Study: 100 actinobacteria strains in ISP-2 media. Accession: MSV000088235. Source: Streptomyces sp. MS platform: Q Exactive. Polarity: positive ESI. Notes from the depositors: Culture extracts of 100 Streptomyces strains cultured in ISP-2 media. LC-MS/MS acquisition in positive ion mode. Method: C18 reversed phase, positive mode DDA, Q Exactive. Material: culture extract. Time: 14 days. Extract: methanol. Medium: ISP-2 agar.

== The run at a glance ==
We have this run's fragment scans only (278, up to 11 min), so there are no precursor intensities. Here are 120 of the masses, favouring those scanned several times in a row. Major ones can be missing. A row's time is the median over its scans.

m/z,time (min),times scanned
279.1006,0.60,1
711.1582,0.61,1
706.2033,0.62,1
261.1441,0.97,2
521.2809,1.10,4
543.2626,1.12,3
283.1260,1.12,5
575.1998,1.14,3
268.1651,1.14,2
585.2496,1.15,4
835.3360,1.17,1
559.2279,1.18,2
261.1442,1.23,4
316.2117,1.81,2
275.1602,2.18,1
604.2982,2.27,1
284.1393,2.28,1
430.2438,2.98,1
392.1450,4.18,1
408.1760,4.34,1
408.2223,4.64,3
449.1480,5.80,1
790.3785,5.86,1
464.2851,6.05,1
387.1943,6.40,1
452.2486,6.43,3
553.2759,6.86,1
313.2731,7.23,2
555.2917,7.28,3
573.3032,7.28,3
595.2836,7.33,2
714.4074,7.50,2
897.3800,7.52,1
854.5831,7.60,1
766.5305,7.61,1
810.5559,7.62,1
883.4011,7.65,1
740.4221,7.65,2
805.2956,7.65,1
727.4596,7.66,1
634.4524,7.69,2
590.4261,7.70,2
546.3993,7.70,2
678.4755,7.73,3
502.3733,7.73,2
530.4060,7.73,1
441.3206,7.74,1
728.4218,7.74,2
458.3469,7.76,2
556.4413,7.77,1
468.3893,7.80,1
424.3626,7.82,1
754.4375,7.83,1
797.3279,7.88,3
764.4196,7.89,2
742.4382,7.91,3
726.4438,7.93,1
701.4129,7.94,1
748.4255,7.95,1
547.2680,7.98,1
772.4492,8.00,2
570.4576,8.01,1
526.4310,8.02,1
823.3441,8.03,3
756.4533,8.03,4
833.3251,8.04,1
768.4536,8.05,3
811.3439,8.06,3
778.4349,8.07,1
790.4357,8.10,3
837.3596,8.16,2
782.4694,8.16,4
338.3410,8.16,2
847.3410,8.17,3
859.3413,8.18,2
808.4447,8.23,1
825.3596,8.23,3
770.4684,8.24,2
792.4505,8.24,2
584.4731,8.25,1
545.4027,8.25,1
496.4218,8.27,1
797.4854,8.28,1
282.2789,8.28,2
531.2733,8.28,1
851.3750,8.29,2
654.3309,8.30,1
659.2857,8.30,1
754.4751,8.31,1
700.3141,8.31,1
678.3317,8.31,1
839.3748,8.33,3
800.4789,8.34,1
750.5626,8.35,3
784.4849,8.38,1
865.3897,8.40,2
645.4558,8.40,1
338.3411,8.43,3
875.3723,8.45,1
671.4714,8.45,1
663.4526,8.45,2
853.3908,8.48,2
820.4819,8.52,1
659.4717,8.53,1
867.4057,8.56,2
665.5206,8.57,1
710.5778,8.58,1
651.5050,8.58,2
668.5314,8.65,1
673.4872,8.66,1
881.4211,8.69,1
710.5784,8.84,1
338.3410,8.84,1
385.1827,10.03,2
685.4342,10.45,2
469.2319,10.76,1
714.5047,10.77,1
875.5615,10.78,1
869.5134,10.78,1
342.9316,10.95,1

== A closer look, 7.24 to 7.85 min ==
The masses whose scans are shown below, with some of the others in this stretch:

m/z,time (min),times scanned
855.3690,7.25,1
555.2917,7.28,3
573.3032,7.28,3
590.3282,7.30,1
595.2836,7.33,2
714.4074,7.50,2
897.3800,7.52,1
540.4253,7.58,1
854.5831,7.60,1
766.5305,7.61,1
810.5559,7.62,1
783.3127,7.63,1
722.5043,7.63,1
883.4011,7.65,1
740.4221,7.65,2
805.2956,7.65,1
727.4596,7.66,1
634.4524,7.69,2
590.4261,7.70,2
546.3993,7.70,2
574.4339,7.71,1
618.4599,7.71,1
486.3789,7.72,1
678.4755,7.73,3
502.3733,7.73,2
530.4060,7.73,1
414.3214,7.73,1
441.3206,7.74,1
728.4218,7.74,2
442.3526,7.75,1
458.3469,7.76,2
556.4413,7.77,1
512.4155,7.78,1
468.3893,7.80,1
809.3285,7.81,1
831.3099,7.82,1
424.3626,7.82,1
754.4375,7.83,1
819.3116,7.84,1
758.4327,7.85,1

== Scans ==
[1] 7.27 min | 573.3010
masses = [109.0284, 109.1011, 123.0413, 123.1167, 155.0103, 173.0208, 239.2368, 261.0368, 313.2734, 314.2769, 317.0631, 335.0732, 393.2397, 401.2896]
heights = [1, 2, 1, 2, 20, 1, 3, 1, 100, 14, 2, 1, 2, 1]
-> Probably LPI 16:0, C25H49O12P, as [M+H]+. Estimated probability 0.90.
Peak formulas, by exact mass: 155.0103 C3H8O5P+; 313.2734 C19H37O3+

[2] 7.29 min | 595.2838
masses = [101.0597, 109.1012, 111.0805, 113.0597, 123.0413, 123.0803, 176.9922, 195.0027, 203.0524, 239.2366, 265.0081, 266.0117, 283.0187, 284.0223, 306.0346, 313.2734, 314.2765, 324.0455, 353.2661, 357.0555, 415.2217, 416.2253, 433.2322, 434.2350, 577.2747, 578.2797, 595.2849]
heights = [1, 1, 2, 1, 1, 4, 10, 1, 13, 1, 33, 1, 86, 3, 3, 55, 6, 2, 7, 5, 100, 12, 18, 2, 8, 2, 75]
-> Appears at about the same time as scan 1, and together they fit one molecule, C25H49O12P, as [M+H]+ there and [M+Na]+ here. Probably LPI 16:0, C25H49O12P, as [M+Na]+. Estimated probability 0.83.
Peak formulas, by exact mass: 176.9922 C3H7NaO5P+; 203.0524 C6H12NaO6+; 265.0081 C6H11NaO8P+; 283.0187 C6H13NaO9P+; 313.2734 C19H37O3+; 353.2661 C19H38NaO4+; 357.0555 C9H19NaO11P+; 415.2217 C19H37NaO6P+ (C6H12O6 lost); 433.2322 C19H39NaO7P+ (C6H10O5 lost); 577.2747 C25H47NaO11P+ (H2O lost); 595.2849 C25H49NaO12P+ (precursor)

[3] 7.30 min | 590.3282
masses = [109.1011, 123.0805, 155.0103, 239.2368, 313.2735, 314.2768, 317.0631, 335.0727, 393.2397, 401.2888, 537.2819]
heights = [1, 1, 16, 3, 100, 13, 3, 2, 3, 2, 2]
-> Comes out with scan 1, and together they fit one molecule, C25H49O12P, as [M+H]+ there and [M+NH4]+ here. Probably LPI 16:0, C25H49O12P, as [M+NH4]+. Estimated probability 0.78.
Peak formulas, by exact mass: 155.0103 C3H8O5P+; 313.2735 C19H37O3+

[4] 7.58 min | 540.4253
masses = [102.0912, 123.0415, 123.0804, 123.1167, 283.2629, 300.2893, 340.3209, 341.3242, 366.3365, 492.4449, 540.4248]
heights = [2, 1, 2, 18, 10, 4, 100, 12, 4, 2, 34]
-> C31H58NO6+; most likely C31H57NO6 as [M+H]+. No structure assigned. Estimated probability 0.81. Class: Fatty Acyls.
Peak formulas, by exact mass: 123.1167 C9H15+; 283.2629 C18H35O2+; 300.2893 C18H38NO2+; 340.3209 C21H42NO2+; 366.3365 C23H44NO2+ (C8H14O4 lost); 540.4248 C31H58NO6+ (precursor)
Chance of each structure for C31H57NO6 [M+H]+: CCCCCCCCCCCCCCCC(=O)OCCN1C(C)(C)CC(OC(=O)CCC(=O)O)CC1(C)C (in silico) 23%; other 77%

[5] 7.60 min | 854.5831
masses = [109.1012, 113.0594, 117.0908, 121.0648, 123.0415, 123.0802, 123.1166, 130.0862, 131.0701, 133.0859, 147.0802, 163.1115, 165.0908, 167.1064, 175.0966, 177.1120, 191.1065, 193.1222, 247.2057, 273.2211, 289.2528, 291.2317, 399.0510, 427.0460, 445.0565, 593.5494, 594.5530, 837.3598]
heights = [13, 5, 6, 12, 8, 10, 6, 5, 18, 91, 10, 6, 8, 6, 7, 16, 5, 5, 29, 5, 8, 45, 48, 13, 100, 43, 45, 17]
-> Tentative composition C43H84NO15+. Estimated probability 0.78.
Peak formulas, by exact mass: 109.1012 C8H13+; 113.0594 C6H9O2+; 117.0908 C6H13O2+; 121.0648 C8H9O+; 123.0802 C8H11O+; 123.1166 C9H15+; 131.0701 C6H11O3+; 133.0859 C6H13O3+; 147.0802 C10H11O+; 163.1115 C11H15O+; 165.0908 C10H13O2+; 167.1064 C10H15O2+; 175.0966 C8H15O4+; 177.1120 C8H17O4+; 191.1065 C12H15O2+; 193.1222 C12H17O2+; 247.2057 C17H27O+; 273.2211 C19H29O+; 289.2528 C20H33O+; 291.2317 C19H31O2+; 593.5494 C38H73O4+

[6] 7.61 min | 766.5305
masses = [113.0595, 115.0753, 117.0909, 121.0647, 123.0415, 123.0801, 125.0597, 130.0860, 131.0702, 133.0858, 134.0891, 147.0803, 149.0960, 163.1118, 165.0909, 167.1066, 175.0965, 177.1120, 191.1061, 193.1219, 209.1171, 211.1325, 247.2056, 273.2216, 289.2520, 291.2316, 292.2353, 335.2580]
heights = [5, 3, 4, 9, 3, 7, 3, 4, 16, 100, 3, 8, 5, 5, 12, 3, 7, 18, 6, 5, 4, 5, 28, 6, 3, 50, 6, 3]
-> Tentatively CCCCCCCCCc1ccc(OCCOCCOCCOCCOCCOCCOCCOCCOCCOCCOCCOCCO)cc1 or a related isomer (C39H72O13, [M+NH4]+). Estimated probability 0.52. Class: Phenol ethers.
Peak formulas, by exact mass: 113.0595 C6H9O2+; 117.0909 C6H13O2+; 121.0647 C8H9O+; 123.0801 C8H11O+; 131.0702 C6H11O3+; 133.0858 C6H13O3+; 147.0803 C10H11O+; 149.0960 C10H13O+; 163.1118 C11H15O+; 165.0909 C10H13O2+; 175.0965 C8H15O4+; 177.1120 C8H17O4+; 191.1061 C12H15O2+; 193.1219 C12H17O2+; 209.1171 C12H17O3+; 211.1325 C12H19O3+; 247.2056 C17H27O+; 273.2216 C19H29O+; 291.2316 C19H31O2+
Chance of each structure for C39H72O13 [M+NH4]+: CCCCCCCCCc1ccc(OCCOCCOCCOCCOCCOCCOCCOCCOCCOCCOCCOCCO)cc1 36%; CCC(C)CCC(CC)c1ccc(OCCOCCOCCOCCOCCOCCOCCOCCOCCOCCOCCOCCO)cc1 4%; CCCCCCC(C)(C)c1ccc(OCCOCCOCCOCCOCCOCCOCCOCCOCCOCCOCCOCCO)cc1 3%; other 57%

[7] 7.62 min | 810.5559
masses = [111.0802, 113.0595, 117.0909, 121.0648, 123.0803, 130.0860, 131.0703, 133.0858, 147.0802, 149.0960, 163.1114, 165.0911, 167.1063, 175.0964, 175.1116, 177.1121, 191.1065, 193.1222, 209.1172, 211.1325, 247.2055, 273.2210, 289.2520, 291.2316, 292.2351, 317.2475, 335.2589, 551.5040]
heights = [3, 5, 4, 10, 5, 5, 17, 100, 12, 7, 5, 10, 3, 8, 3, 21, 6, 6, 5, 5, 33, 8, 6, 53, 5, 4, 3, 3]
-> Tentatively CCCCCCCCCc1ccc(OCCOCCOCCOCCOCCOCCOCCOCCOCCOCCOCCOCCOCCO)cc1 or a related isomer (C41H76O14, [M+NH4]+). Estimated probability 0.52. Class: Phenol ethers.
Peak formulas, by exact mass: 113.0595 C6H9O2+; 117.0909 C6H13O2+; 121.0648 C8H9O+; 123.0803 C8H11O+; 131.0703 C6H11O3+; 133.0858 C6H13O3+; 147.0802 C10H11O+; 149.0960 C10H13O+; 163.1114 C11H15O+; 165.0911 C10H13O2+; 175.0964 C8H15O4+; 177.1121 C8H17O4+; 191.1065 C12H15O2+; 193.1222 C12H17O2+; 209.1172 C12H17O3+; 211.1325 C12H19O3+; 247.2055 C17H27O+; 273.2210 C19H29O+; 289.2520 C20H33O+; 291.2316 C19H31O2+; 317.2475 C21H33O2+
Chance of each structure for C41H76O14 [M+NH4]+: CCCCCCCCCc1ccc(OCCOCCOCCOCCOCCOCCOCCOCCOCCOCCOCCOCCOCCO)cc1 38%; CCC(C)CCC(CC)c1ccc(OCCOCCOCCOCCOCCOCCOCCOCCOCCOCCOCCOCCOCCO)cc1 6%; CCCCCCC(C)(C)c1ccc(OCCOCCOCCOCCOCCOCCOCCOCCOCCOCCOCCOCCOCCO)cc1 5%; CCCCCC(C)(CC)c1ccc(OCCOCCOCCOCCOCCOCCOCCOCCOCCOCCOCCOCCOCCO)cc1 4%; other 47%

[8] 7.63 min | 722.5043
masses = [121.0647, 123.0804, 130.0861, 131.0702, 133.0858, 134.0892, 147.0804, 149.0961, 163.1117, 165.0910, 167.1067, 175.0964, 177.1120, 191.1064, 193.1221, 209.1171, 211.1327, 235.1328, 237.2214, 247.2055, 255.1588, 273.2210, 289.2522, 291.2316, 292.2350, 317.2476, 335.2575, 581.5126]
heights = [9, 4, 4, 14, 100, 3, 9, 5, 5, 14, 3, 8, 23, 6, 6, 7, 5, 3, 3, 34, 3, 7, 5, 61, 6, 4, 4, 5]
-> Tentatively CCCCCCCCCc1ccc(OCCOCCOCCOCCOCCOCCOCCOCCOCCOCCOCCO)cc1 or a related isomer (C37H68O12, [M+NH4]+). Estimated probability 0.53. Class: Phenol ethers.
Peak formulas, by exact mass: 121.0647 C8H9O+; 123.0804 C8H11O+; 131.0702 C6H11O3+; 133.0858 C6H13O3+; 147.0804 C10H11O+; 149.0961 C10H13O+; 163.1117 C11H15O+; 165.0910 C10H13O2+; 175.0964 C8H15O4+; 177.1120 C8H17O4+; 191.1064 C12H15O2+; 193.1221 C12H17O2+; 209.1171 C12H17O3+; 211.1327 C12H19O3+; 247.2055 C17H27O+; 273.2210 C19H29O+; 289.2522 C20H33O+; 291.2316 C19H31O2+; 335.2575 C21H35O3+; 581.5126 C36H69O5+ (CH3NO7 lost)
Chance of each structure for C37H68O12 [M+NH4]+: CCCCCCCCCc1ccc(OCCOCCOCCOCCOCCOCCOCCOCCOCCOCCOCCO)cc1 39%; CCCCCCC(C)(C)c1ccc(OCCOCCOCCOCCOCCOCCOCCOCCOCCOCCOCCO)cc1 5%; CCC(C)CCC(CC)c1ccc(OCCOCCOCCOCCOCCOCCOCCOCCOCCOCCOCCO)cc1 5%; CCCCCC(C)(CC)c1ccc(OCCOCCOCCOCCOCCOCCOCCOCCOCCOCCOCCO)cc1 4%; other 47%

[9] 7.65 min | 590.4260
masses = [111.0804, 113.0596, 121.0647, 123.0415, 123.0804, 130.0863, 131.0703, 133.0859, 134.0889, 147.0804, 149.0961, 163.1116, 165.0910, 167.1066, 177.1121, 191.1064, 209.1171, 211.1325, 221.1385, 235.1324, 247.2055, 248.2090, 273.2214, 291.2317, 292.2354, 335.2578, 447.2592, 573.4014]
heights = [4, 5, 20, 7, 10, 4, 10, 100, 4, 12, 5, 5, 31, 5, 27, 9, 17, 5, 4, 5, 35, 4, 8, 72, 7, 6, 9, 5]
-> Tentatively CCCCCCCCCc1ccc(OCCOCCOCCOCCOCCOCCOCCOCCO)cc1 or a related isomer (C31H56O9, [M+NH4]+). Estimated probability 0.52.
Peak formulas, by exact mass: 111.0804 C7H11O+; 113.0596 C6H9O2+; 121.0647 C8H9O+; 123.0804 C8H11O+; 131.0703 C6H11O3+; 147.0804 C10H11O+; 149.0961 C10H13O+; 163.1116 C11H15O+; 165.0910 C10H13O2+; 167.1066 C10H15O2+; 191.1064 C12H15O2+; 209.1171 C12H17O3+; 211.1325 C12H19O3+; 235.1324 C14H19O3+; 247.2055 C17H27O+; 273.2214 C19H29O+; 291.2317 C19H31O2+; 447.2592 C22H39O9+ (C9H21N lost); 573.4014 C31H57O9+ (NH3 lost)
Chance of each structure for C31H56O9 [M+NH4]+: CCCCCCCCCc1ccc(OCCOCCOCCOCCOCCOCCOCCOCCO)cc1 32%; CCCCCCC(C)(C)c1ccc(OCCOCCOCCOCCOCCOCCOCCOCCO)cc1 6%; CCC(C)CCC(CC)c1ccc(OCCOCCOCCOCCOCCOCCOCCOCCO)cc1 4%; CCCCC(CCCC)c1ccc(OCCOCCOCCOCCOCCOCCOCCOCCO)cc1 4%; CCCCCC(C)(CC)c1ccc(OCCOCCOCCOCCOCCOCCOCCOCCO)cc1 3%; other 51%

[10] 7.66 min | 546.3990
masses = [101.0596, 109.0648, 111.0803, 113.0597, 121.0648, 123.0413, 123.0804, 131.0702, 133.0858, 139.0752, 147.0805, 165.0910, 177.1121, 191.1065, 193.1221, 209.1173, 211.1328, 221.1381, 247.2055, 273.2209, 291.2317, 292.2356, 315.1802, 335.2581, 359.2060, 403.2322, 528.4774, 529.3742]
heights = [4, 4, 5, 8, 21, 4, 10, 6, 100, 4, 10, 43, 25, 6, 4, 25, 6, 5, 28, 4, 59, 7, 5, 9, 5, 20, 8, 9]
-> Tentatively CCCCCCCCCc1ccc(OCCOCCOCCOCCOCCOCCOCCO)cc1 or a related isomer (C29H52O8, [M+NH4]+). Estimated probability 0.51.
Peak formulas, by exact mass: 109.0648 C7H9O+; 111.0803 C7H11O+; 113.0597 C6H9O2+; 121.0648 C8H9O+; 123.0804 C8H11O+; 131.0702 C6H11O3+; 139.0752 C8H11O2+; 147.0805 C10H11O+; 165.0910 C10H13O2+; 191.1065 C12H15O2+; 193.1221 C12H17O2+; 209.1173 C12H17O3+; 211.1328 C12H19O3+; 247.2055 C17H27O+; 273.2209 C19H29O+; 291.2317 C19H31O2+; 315.1802 C16H27O6+; 359.2060 C18H31O7+ (C11H25NO lost); 403.2322 C20H35O8+ (C9H21N lost); 529.3742 C29H53O8+ (NH3 lost)
Chance of each structure for C29H52O8 [M+NH4]+: CCCCCCCCCc1ccc(OCCOCCOCCOCCOCCOCCOCCO)cc1 21%; CCCCCCC(C)(C)c1ccc(OCCOCCOCCOCCOCCOCCOCCO)cc1 17%; other 62%

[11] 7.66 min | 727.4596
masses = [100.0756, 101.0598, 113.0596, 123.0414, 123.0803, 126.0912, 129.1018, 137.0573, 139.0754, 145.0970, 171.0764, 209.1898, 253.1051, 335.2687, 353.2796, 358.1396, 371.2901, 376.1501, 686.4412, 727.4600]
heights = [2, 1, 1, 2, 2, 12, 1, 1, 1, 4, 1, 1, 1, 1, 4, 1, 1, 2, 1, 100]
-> Elutes with scan 8, and the two masses fit one molecule, C37H68O12, as [M+NH4]+ there and [M+Na]+ here. The ion is then C37H68NaO12+.

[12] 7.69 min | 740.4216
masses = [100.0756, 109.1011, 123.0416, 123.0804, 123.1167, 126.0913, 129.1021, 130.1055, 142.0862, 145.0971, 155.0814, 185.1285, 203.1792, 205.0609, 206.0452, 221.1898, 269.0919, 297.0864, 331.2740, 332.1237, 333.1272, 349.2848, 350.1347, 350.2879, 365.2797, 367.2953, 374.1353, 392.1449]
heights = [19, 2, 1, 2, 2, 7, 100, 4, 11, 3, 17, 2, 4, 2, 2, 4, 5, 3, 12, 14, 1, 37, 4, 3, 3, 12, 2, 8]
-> Tentative composition C39H58N5O9+. Estimated probability 0.79.
Peak formulas, by exact mass: 100.0756 C5H10NO+; 126.0913 C7H12NO+; 129.1021 C6H13N2O+; 142.0862 C7H12NO2+; 155.0814 C7H11N2O2+; 221.1898 C15H25O+; 269.0919 C15H13N2O3+; 331.2740 C21H35N2O+; 332.1237 C16H18N3O5+; 349.2848 C21H37N2O2+; 350.1347 C16H20N3O6+; 367.2953 C21H39N2O3+

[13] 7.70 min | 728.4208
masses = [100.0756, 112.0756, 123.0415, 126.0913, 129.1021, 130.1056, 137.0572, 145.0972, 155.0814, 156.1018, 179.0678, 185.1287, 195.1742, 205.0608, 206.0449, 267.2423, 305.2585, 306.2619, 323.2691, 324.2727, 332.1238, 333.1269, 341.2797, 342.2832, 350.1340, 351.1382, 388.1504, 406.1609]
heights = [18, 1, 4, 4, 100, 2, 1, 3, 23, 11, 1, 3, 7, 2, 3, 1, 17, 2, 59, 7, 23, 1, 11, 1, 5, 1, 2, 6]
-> C38H58N5O9+; most likely C38H57N5O9 as [M+H]+. No structure assigned. Estimated probability 0.77. Class: Carboxylic acids and derivatives.
Peak formulas, by exact mass: 100.0756 C5H10NO+; 129.1021 C6H13N2O+; 155.0814 C7H11N2O2+; 156.1018 C8H14NO2+; 195.1742 C13H23O+; 305.2585 C19H33N2O+; 323.2691 C19H35N2O2+; 332.1238 C16H18N3O5+; 341.2797 C19H37N2O3+; 350.1340 C16H20N3O6+; 406.1609 C19H24N3O7+

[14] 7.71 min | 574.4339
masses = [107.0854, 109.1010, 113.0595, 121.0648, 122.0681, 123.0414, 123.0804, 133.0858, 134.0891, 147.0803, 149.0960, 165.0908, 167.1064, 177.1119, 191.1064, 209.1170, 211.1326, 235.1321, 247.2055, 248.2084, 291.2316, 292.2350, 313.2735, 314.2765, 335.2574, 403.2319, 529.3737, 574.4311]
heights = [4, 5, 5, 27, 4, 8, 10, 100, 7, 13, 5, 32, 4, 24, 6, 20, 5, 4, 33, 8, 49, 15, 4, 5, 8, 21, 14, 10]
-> Tentative composition C31H60NO8+. The call may need more than this one scan. Estimated probability 0.66.
Peak formulas, by exact mass: 107.0854 C8H11+; 109.1010 C8H13+; 113.0595 C6H9O2+; 121.0648 C8H9O+; 123.0804 C8H11O+; 147.0803 C10H11O+; 149.0960 C10H13O+; 165.0908 C10H13O2+; 167.1064 C10H15O2+; 191.1064 C12H15O2+; 209.1170 C12H17O3+; 211.1326 C12H19O3+; 235.1321 C14H19O3+; 247.2055 C17H27O+; 291.2316 C19H31O2+; 313.2735 C19H37O3+; 403.2319 C20H35O8+ (C11H25N lost); 529.3737 C29H53O8+ (C2H7N lost); 574.4311 C31H60NO8+ (precursor)

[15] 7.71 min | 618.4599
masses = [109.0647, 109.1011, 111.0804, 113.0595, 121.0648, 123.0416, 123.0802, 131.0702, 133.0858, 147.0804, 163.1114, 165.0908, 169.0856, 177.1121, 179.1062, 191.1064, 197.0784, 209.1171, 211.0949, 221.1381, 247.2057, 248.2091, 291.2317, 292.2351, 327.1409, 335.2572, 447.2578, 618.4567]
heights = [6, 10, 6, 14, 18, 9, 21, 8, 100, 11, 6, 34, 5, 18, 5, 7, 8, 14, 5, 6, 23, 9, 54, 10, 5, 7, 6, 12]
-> By mass alone: 109.1011 C8H13+.

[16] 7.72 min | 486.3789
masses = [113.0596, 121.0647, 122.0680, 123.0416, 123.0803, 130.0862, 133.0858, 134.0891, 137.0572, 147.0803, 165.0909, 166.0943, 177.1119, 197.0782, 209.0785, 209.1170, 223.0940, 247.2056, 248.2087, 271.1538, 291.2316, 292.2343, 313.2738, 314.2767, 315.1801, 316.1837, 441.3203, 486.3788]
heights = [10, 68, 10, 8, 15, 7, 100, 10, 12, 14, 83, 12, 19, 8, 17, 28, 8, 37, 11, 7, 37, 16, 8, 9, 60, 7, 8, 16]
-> Tentative composition C27H52NO6+. Estimated probability 0.51.
Peak formulas, by exact mass: 113.0596 C6H9O2+; 121.0647 C8H9O+; 123.0803 C8H11O+; 147.0803 C10H11O+; 165.0909 C10H13O2+; 209.1170 C12H17O3+; 247.2056 C17H27O+; 271.1538 C14H23O5+; 313.2738 C19H37O3+ (C8H15NO3 lost); 315.1801 C16H27O6+ (C11H25N lost); 441.3203 C25H45O6+ (C2H7N lost); 486.3788 C27H52NO6+ (precursor)

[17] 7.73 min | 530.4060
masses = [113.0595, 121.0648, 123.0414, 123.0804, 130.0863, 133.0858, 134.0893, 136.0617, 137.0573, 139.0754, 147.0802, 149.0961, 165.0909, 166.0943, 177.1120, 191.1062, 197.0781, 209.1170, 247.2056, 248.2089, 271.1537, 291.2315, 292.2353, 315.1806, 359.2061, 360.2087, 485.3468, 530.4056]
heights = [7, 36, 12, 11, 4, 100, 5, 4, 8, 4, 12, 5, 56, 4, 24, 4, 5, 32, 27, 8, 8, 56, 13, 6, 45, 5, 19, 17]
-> Precursor loses C2H7N to 485.3468. Candidate ion formulas, none certain: C29H56NO7+ 0.51. Under C29H56NO7+: fragment formulas: 485.3468 C27H49O7+, 359.2061 C18H31O7+, 315.1806 C16H27O6+, 291.2315 C19H31O2+, 271.1537 C14H23O5+, 247.2056 C17H27O+, 209.1170 C12H17O3+, 165.0909 C10H13O2+, 149.0961 C10H13O+, 147.0802 C10H11O+, 139.0754 C8H11O2+, 123.0804 C8H11O+, 121.0648 C8H9O+, 113.0595 C6H9O2+.

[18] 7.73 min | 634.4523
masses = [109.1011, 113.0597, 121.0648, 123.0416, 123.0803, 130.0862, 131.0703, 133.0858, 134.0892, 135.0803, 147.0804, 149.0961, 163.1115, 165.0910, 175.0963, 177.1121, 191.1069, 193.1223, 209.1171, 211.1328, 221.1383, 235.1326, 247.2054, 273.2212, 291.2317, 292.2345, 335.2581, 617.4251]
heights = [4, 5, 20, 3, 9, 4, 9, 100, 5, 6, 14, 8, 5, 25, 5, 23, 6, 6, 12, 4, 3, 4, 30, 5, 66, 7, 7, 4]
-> Tentatively Nonoxynol-9, CCCCCCCCCc1ccc(OCCOCCOCCOCCOCCOCCOCCOCCOCCO)cc1 (C33H60O10, [M+NH4]+). Estimated probability 0.64. Class: Phenol ethers.
Peak formulas, by exact mass: 113.0597 C6H9O2+; 121.0648 C8H9O+; 123.0803 C8H11O+; 131.0703 C6H11O3+; 133.0858 C6H13O3+; 135.0803 C9H11O+; 147.0804 C10H11O+; 149.0961 C10H13O+; 163.1115 C11H15O+; 165.0910 C10H13O2+; 175.0963 C8H15O4+; 177.1121 C8H17O4+; 191.1069 C12H15O2+; 193.1223 C12H17O2+; 209.1171 C12H17O3+; 211.1328 C12H19O3+; 235.1326 C14H19O3+; 247.2054 C17H27O+; 273.2212 C19H29O+; 291.2317 C19H31O2+; 335.2581 C21H35O3+; 617.4251 C33H61O10+ (NH3 lost)
Chance of each structure for C33H60O10 [M+NH4]+: Nonoxynol-9, CCCCCCCCCc1ccc(OCCOCCOCCOCCOCCOCCOCCOCCOCCO)cc1 64%; CCC(C)CC(C)(CC)c1ccc(OCCOCCOCCOCCOCCOCCOCCOCCOCCO)cc1 6%; CCC(C)CCC(CC)c1ccc(OCCOCCOCCOCCOCCOCCOCCOCCOCCO)cc1 5%; CCCCCCC(C)(C)c1ccc(OCCOCCOCCOCCOCCOCCOCCOCCOCCO)cc1 4%; other 21%

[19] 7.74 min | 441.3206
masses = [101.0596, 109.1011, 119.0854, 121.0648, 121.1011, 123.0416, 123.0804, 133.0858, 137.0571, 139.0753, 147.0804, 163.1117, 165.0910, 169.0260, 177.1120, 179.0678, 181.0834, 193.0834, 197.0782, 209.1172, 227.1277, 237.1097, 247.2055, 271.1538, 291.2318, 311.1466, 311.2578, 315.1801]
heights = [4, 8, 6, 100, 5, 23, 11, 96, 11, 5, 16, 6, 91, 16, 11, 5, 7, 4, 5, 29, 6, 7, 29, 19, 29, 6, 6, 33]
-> Tentatively CCCCCCCCCc1ccc(OCCOCCOCCOCCOCCO)cc1 or a related isomer (C25H44O6, [M+H]+). Estimated probability 0.51.
Peak formulas, by exact mass: 101.0596 C5H9O2+; 109.1011 C8H13+; 119.0854 C9H11+; 121.0648 C8H9O+; 121.1011 C9H13+; 123.0804 C8H11O+; 139.0753 C8H11O2+; 147.0804 C10H11O+; 163.1117 C11H15O+; 165.0910 C10H13O2+; 209.1172 C12H17O3+; 227.1277 C12H19O4+; 247.2055 C17H27O+ (C8H18O5 lost); 271.1538 C14H23O5+ (C11H22O lost); 291.2318 C19H31O2+ (C6H14O4 lost); 311.2578 C19H35O3+ (C6H10O3 lost); 315.1801 C16H27O6+ (C9H18 lost)
Chance of each structure for C25H44O6 [M+H]+: CCCCCCCCCc1ccc(OCCOCCOCCOCCOCCO)cc1 37%; CCCCCCC(C)(C)c1ccc(OCCOCCOCCOCCOCCO)cc1 14%; other 49%

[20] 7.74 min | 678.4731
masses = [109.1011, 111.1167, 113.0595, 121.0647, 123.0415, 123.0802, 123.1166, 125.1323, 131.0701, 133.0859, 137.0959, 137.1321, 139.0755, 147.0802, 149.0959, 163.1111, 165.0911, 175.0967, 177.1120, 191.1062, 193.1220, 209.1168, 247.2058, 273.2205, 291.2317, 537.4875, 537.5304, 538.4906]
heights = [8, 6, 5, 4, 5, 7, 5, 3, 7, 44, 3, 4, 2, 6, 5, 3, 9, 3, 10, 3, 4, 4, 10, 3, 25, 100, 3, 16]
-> By mass alone: 111.1167 C8H15+, 109.1011 C8H13+. Candidate ion formulas, none certain: C42H64NO6+ 0.49.

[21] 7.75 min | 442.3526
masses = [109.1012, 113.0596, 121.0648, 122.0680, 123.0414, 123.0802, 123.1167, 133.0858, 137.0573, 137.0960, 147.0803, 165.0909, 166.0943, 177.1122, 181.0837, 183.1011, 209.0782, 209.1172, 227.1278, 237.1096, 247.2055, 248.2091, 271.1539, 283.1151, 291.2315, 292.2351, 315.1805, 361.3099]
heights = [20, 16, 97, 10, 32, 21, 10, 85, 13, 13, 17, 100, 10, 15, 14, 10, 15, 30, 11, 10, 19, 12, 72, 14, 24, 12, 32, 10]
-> C25H48NO5+; most likely C25H44O5 as [M+NH4]+. No structure assigned. Estimated probability 0.77.
Peak formulas, by exact mass: 109.1012 C8H13+; 113.0596 C6H9O2+; 121.0648 C8H9O+; 123.0802 C8H11O+; 123.1167 C9H15+; 137.0960 C9H13O+; 147.0803 C10H11O+; 165.0909 C10H13O2+; 183.1011 C10H15O3+; 209.1172 C12H17O3+; 227.1278 C12H19O4+; 271.1539 C14H23O5+ (C11H25N lost); 361.3099 C24H41O2+

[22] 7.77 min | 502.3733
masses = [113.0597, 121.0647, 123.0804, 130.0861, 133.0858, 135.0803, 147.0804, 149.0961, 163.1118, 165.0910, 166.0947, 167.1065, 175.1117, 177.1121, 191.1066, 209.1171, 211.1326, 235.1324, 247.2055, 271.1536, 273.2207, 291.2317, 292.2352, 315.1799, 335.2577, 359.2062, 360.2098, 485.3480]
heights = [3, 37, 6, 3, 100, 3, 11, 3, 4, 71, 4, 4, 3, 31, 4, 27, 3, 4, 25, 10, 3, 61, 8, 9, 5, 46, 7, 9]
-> Tentatively CCCCCCCCCc1ccc(OCCOCCOCCOCCOCCOCCO)cc1 or a related isomer (C27H48O7, [M+NH4]+). Estimated probability 0.51. Class: Benzene and substituted derivatives.
Peak formulas, by exact mass: 121.0647 C8H9O+; 123.0804 C8H11O+; 147.0804 C10H11O+; 165.0910 C10H13O2+; 209.1171 C12H17O3+; 247.2055 C17H27O+; 271.1536 C14H23O5+; 315.1799 C16H27O6+ (C11H25NO lost); 359.2062 C18H31O7+ (C9H21N lost); 485.3480 C27H49O7+ (NH3 lost)
Chance of each structure for C27H48O7 [M+NH4]+: CCCCCCCCCc1ccc(OCCOCCOCCOCCOCCOCCO)cc1 37%; CCCCCCC(C)(C)c1ccc(OCCOCCOCCOCCOCCOCCO)cc1 29%; CCC(C)CCC(CC)c1ccc(OCCOCCOCCOCCOCCOCCO)cc1 4%; other 30%

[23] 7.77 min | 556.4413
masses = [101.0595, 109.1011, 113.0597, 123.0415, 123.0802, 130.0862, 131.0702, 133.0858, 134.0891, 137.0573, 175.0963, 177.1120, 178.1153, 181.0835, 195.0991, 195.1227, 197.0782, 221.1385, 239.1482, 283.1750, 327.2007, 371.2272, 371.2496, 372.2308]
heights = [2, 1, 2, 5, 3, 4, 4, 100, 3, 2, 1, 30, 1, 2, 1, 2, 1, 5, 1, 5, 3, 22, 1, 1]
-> Tentatively Octaethylene glycol monododecyl ether, CCCCCCCCCCCCOCCOCCOCCOCCOCCOCCOCCOCCO or a related isomer (C28H58O9, [M+NH4]+). Estimated probability 0.68. Class: Organooxygen compounds.
Peak formulas, by exact mass: 131.0702 C6H11O3+; 133.0858 C6H13O3+; 177.1120 C8H17O4+; 221.1385 C10H21O5+; 283.1750 C12H27O7+; 371.2272 C16H35O9+ (C12H27N lost)

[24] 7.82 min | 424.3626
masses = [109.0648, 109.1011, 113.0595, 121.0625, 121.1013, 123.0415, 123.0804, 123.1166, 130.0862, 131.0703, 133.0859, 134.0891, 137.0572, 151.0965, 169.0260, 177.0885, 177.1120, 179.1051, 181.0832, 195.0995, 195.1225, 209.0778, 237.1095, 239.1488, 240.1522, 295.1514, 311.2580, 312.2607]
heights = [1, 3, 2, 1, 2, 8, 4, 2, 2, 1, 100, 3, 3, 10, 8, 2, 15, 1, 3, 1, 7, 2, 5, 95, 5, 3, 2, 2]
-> [M+NH4]+ of C22H46O6; probably Laureth-5, CCCCCCCCCCCCOCCOCCOCCOCCOCCO or a near isomer. Estimated probability 0.79. Class: Organooxygen compounds.
Peak formulas, by exact mass: 151.0965 C6H15O4+; 195.1225 C8H19O5+; 239.1488 C10H23O6+ (C12H27N lost)
Chance of each structure for C22H46O6 [M+NH4]+: Laureth-5, CCCCCCCCCCCCOCCOCCOCCOCCOCCO 44%; CCCCCCCCCCC(C)OCCOCCOCCOCCOCCO 17%; CCCCCCCCCC(CC)OCCOCCOCCOCCOCCO 4%; CCCCCCCC(CCCC)OCCOCCOCCOCCOCCO 3%; other 32%

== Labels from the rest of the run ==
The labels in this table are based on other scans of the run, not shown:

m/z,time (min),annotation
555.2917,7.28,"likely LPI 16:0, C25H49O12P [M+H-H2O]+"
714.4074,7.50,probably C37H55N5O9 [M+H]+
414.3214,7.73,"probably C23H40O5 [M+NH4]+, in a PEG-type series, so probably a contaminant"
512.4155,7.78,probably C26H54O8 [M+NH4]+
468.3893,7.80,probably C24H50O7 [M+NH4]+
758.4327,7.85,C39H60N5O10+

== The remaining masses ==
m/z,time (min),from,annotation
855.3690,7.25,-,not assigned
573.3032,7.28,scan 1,"likely LPI 16:0, C25H49O12P [M+H]+"
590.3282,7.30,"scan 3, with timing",probably [M+NH4]+ of the molecule that gives 573.3032 (likely LPI 16:0)
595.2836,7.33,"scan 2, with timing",probably [M+Na]+ of the molecule that gives 573.3032 (likely LPI 16:0)
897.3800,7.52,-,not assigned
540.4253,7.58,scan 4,probably C31H57NO6 [M+H]+
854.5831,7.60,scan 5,tentatively C43H84NO15+
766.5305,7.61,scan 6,"tentatively CCCCCCCCCc1ccc(OCCOCCOCCOCCOCCOCCOCCOCCOCCOCCOCCOCCO)cc1 or an isomer, C39H72O13 [M+NH4]+, usually a lab contaminant"
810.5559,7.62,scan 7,"tentatively CCCCCCCCCc1ccc(OCCOCCOCCOCCOCCOCCOCCOCCOCCOCCOCCOCCOCCO)cc1 or an isomer, C41H76O14 [M+NH4]+, usually a lab contaminant"
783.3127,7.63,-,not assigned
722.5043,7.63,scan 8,"tentatively CCCCCCCCCc1ccc(OCCOCCOCCOCCOCCOCCOCCOCCOCCOCCOCCO)cc1 or an isomer, C37H68O12 [M+NH4]+, usually a lab contaminant"
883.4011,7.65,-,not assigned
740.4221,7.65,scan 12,tentatively C39H58N5O9+
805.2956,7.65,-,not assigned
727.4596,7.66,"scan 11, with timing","probably [M+Na]+ of the molecule that gives 722.5043 (C37H68O12), usually a lab contaminant"
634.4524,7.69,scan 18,"tentatively Nonoxynol-9, C33H60O10 [M+NH4]+, usually a lab contaminant"
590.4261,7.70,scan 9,"tentatively CCCCCCCCCc1ccc(OCCOCCOCCOCCOCCOCCOCCOCCO)cc1 or an isomer, C31H56O9 [M+NH4]+, usually a lab contaminant"
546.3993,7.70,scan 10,"tentatively CCCCCCCCCc1ccc(OCCOCCOCCOCCOCCOCCOCCO)cc1 or an isomer, C29H52O8 [M+NH4]+, usually a lab contaminant"
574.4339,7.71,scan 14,"tentatively C31H60NO8+, in a PEG-type series, so probably a contaminant"
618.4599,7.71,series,"probably an ethoxylated polymer, in a series with steps of C2H4O"
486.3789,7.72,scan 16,"tentatively C27H52NO6+, in a PEG-type series, so probably a contaminant"
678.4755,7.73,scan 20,not assigned
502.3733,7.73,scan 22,"tentatively CCCCCCCCCc1ccc(OCCOCCOCCOCCOCCOCCO)cc1 or an isomer, C27H48O7 [M+NH4]+, usually a lab contaminant"
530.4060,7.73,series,"probably an ethoxylated polymer, in a series with steps of C2H4O"
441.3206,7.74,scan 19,"tentatively CCCCCCCCCc1ccc(OCCOCCOCCOCCOCCO)cc1 or an isomer, C25H44O6 [M+H]+, usually a lab contaminant"
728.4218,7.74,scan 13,probably C38H57N5O9 [M+H]+
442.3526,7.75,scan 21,"probably C25H44O5 [M+NH4]+, in a PEG-type series, so probably a contaminant"
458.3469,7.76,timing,"probably [M+NH4]+ of the molecule that gives 441.3206 (tentatively CCCCCCCCCc1ccc(OCCOCCOCCOCCOCCO)cc1 or an isomer), usually a lab contaminant"
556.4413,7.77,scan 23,"tentatively Octaethylene glycol monododecyl ether or an isomer, C28H58O9 [M+NH4]+, usually a lab contaminant"
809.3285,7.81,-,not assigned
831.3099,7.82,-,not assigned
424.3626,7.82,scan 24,"likely Laureth-5 or an isomer, C22H46O6 [M+NH4]+, usually a lab contaminant"
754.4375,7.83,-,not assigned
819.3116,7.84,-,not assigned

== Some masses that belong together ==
- At 7.28 min, 3 masses probably come from one molecule, likely LPI 16:0 (C25H49O12P): 573.3032 [M+H]+, 595.2836 [M+Na]+ and 590.3282 [M+NH4]+.
- At 7.63 min, 2 masses probably come from one molecule, tentatively CCCCCCCCCc1ccc(OCCOCCOCCOCCOCCOCCOCCOCCOCCOCCOCCO)cc1 or an isomer (C37H68O12), usually a lab contaminant: 722.5043 [M+NH4]+ and 727.4596 [M+Na]+.
- At 7.74 min, 2 masses probably come from one molecule, tentatively CCCCCCCCCc1ccc(OCCOCCOCCOCCOCCO)cc1 or an isomer (C25H44O6), usually a lab contaminant: 441.3206 [M+H]+ and 458.3469 [M+NH4]+.